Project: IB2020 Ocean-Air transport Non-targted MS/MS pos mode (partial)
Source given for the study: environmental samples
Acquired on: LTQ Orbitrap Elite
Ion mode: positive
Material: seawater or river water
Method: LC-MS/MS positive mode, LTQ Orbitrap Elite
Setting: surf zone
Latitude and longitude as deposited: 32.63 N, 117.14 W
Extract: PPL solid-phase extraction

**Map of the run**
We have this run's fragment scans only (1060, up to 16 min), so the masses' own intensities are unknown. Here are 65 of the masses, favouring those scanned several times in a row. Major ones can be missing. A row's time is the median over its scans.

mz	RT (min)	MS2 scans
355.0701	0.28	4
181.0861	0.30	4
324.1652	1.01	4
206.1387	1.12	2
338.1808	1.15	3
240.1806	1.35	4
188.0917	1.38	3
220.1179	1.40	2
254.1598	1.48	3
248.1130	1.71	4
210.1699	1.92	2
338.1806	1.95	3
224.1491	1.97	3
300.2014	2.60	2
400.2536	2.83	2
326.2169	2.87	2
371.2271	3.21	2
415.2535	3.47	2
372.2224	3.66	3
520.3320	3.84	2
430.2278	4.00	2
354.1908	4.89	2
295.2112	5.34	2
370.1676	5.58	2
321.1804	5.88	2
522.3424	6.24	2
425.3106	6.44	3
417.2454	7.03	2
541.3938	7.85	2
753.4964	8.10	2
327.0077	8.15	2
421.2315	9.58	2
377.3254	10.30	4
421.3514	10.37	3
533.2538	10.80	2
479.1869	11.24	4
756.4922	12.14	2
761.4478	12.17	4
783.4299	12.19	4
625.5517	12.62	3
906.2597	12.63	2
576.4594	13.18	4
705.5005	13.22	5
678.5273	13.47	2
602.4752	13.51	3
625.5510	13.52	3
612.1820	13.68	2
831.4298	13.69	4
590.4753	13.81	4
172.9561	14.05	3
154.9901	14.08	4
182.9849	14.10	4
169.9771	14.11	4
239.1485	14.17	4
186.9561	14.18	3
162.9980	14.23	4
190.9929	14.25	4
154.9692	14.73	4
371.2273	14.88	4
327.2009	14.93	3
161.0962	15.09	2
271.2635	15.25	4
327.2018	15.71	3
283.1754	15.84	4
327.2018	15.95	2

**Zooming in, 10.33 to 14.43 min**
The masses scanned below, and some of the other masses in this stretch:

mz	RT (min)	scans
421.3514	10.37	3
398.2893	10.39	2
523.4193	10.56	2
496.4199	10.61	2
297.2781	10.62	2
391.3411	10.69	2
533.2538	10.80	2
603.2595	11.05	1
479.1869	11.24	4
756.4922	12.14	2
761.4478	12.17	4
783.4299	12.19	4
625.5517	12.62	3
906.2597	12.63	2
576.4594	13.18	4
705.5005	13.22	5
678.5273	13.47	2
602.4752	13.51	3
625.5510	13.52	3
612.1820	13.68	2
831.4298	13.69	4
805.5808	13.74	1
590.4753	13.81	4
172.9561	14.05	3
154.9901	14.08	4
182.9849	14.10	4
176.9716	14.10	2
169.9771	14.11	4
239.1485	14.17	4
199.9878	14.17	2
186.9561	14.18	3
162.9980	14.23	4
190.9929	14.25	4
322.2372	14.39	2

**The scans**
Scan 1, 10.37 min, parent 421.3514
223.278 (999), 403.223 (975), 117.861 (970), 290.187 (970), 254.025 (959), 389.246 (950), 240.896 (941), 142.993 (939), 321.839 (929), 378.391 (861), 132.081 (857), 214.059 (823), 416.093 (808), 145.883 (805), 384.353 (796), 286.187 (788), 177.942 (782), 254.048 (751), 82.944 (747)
Ion formula probably C23H49O6+. A better scan would help confirm this.

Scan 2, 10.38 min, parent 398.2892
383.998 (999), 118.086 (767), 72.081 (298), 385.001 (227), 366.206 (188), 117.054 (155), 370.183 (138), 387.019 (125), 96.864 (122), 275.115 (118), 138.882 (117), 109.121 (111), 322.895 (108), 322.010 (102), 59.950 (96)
Ion formula probably C22H40NO5+. A better scan would help confirm this.

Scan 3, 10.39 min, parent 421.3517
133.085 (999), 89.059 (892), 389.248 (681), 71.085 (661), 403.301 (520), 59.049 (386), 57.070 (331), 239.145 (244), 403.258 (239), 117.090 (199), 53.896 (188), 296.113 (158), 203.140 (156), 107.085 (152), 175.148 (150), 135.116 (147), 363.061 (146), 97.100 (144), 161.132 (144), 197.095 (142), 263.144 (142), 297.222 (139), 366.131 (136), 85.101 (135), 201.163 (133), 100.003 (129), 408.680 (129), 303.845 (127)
Likely formula C23H48O6 ([M+H]+, ion C23H49O6+). (p = 0.86). Likely class: Organooxygen compounds.
Peaks:
201.163 C15H21+
175.148 C13H19+
161.132 C12H17+
135.116 C10H15+
117.090 C6H13O2+
107.085 C8H11+
97.100 C7H13+
85.101 C6H13+
71.085 C5H11+
59.049 C3H7O+
57.070 C4H9+
Structure candidates for C23H48O6 [M+H]+, most likely first:
37% 2-[2-[2-[2-(2-tridecoxyethoxy)ethoxy]ethoxy]ethoxy]ethanol, CCCCCCCCCCCCCOCCOCCOCCOCCOCCO
4% CCCCCCCC(CCCCC)OCCOCCOCCOCCOCCO
3% CCCCCCCCC(CCCC)OCCOCCOCCOCCOCCO
3% CCCCCCCCOCCOCCOCCOCCOCCOCCCCC
53% not listed

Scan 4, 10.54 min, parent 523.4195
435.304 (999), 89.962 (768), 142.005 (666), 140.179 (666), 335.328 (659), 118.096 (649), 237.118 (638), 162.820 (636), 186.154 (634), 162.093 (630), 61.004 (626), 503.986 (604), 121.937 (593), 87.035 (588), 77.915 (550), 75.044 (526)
Ion formula probably C28H59O8+. A better scan would help confirm this.

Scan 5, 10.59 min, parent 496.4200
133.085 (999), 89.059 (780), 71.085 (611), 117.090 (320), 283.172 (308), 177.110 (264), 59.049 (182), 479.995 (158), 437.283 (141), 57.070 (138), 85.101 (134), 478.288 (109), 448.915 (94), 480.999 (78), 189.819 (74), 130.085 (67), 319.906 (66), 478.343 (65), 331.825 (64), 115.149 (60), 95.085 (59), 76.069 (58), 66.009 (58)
[M+NH4]+ of C26H54O7; a weak lead is 3,6,9,12,15,18-Hexaoxadotriacontan-1-ol, CCCCCCCCCCCCCCOCCOCCOCCOCCOCCOCCO or something close to it. (p = 0.51). Likely class: Organooxygen compounds.
Peaks:
117.090 C6H13O2+
95.085 C7H11+
85.101 C6H13+
71.085 C5H11+
59.049 C3H7O+
57.070 C4H9+
Structure candidates for C26H54O7 [M+NH4]+, most likely first:
34% 3,6,9,12,15,18-Hexaoxadotriacontan-1-ol, CCCCCCCCCCCCCCOCCOCCOCCOCCOCCOCCO
3% CCCCCCCCCCCCCOCC(C)OCCOCCOCCOCCOCCO (in silico)
3% CCCCCCCCCCCCC(C)OCCOCCOCCOCCOCCOCCO (in silico)
60% not listed

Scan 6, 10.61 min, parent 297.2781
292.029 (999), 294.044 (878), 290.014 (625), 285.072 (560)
Composition C19H37O2+; not identified further. A better scan would help confirm this.

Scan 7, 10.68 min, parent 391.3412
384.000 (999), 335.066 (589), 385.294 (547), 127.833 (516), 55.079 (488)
Composition C22H47O5+; not identified further. A better scan would help confirm this.

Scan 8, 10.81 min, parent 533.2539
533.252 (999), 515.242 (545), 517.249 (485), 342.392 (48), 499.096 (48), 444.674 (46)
Likely formula C33H32N4O3 ([M+H]+, ion C33H33N4O3+). (p = 0.75). Likely class: Tetrapyrroles and derivatives. A better scan would help confirm this.
Peaks:
533.252 precursor
515.242 C33H31N4O2+

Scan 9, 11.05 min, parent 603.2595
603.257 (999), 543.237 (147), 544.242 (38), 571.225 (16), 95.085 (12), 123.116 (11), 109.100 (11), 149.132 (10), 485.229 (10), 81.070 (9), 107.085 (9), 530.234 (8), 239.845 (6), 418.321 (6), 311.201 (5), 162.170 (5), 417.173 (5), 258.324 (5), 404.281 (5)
Neutral losses: C2H4O2 to 543.237. Low-mass fragments fit 149.132 C11H17+, 123.116 C9H15+, 109.100 C8H13+, 107.085 C8H11+, 95.085 C7H11+, 81.070 C6H9+.

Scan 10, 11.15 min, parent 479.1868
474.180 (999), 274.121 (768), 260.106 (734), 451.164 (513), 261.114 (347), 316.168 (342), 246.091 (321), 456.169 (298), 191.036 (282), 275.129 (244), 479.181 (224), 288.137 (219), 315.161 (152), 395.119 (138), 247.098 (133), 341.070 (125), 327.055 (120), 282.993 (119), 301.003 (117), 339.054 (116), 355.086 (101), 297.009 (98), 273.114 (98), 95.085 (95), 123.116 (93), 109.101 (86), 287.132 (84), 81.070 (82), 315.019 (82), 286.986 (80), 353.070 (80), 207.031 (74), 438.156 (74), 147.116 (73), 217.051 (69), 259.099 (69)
Low-mass fragments fit 147.116 C11H15+, 109.101 C8H13+, 95.085 C7H11+, 81.070 C6H9+.

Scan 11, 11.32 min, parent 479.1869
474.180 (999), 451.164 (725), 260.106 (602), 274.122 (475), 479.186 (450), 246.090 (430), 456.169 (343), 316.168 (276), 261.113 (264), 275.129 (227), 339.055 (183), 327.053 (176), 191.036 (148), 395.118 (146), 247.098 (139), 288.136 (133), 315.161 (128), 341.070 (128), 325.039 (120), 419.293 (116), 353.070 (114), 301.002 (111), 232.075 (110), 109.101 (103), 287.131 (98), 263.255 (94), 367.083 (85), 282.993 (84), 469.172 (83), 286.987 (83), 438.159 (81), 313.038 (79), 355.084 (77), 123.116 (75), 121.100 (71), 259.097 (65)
Low-mass fragments fit 123.116 C9H15+, 121.100 C9H13+, 109.101 C8H13+.

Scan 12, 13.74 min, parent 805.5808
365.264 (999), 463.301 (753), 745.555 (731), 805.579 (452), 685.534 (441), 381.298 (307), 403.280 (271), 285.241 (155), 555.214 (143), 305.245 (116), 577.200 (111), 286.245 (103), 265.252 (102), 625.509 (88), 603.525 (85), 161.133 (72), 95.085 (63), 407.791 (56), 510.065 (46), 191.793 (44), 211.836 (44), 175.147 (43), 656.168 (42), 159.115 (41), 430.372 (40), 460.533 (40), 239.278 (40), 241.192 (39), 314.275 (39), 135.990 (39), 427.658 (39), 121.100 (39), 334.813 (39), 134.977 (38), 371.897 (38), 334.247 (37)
Neutral losses: C2H4O2 to 745.555. Low-mass fragments fit 95.085 C7H11+.

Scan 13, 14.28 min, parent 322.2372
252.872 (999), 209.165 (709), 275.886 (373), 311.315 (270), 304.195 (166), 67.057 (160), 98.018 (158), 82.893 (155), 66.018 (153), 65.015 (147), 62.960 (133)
Ion formula probably C19H32NO3+.

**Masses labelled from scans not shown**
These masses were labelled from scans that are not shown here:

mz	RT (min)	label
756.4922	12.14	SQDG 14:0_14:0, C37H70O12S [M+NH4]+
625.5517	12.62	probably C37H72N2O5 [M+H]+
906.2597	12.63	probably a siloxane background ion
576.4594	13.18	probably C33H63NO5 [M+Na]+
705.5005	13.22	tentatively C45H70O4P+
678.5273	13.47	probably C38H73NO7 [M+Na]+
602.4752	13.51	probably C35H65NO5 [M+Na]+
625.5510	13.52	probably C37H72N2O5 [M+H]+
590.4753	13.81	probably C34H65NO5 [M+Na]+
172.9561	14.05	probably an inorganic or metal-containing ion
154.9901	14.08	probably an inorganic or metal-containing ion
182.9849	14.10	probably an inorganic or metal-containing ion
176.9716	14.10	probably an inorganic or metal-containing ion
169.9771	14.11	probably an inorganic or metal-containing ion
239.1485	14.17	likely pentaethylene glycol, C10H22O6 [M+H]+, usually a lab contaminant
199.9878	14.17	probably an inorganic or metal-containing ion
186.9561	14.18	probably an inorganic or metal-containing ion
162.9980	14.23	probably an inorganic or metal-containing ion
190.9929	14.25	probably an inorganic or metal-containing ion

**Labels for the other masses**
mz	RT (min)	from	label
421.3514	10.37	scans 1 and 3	probably C23H48O6 [M+H]+
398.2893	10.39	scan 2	tentatively C22H40NO5+
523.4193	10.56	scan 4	tentatively C28H59O8+
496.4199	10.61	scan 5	tentatively 3,6,9,12,15,18-Hexaoxadotriacontan-1-ol or an isomer, C26H54O7 [M+NH4]+, usually a lab contaminant
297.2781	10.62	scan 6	probably C19H37O2+
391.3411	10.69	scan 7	probably C22H47O5+
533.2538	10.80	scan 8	probably C33H32N4O3 [M+H]+
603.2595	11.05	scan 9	unknown
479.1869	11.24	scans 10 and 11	unknown
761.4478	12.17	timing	probably [M+Na]+ of the molecule that gives 756.4922 (SQDG 14:0_14:0)
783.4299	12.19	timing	probably [M+2Na-H]+ of the molecule that gives 756.4922 (SQDG 14:0_14:0)
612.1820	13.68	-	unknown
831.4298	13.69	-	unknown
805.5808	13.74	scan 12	unknown
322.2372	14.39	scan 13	tentatively C19H32NO3+

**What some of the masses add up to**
- At 12.14 min, 3 masses probably come from one molecule, SQDG 14:0_14:0 (C37H70O12S): 756.4922 [M+NH4]+, 761.4478 [M+Na]+ and 783.4299 [M+2Na-H]+.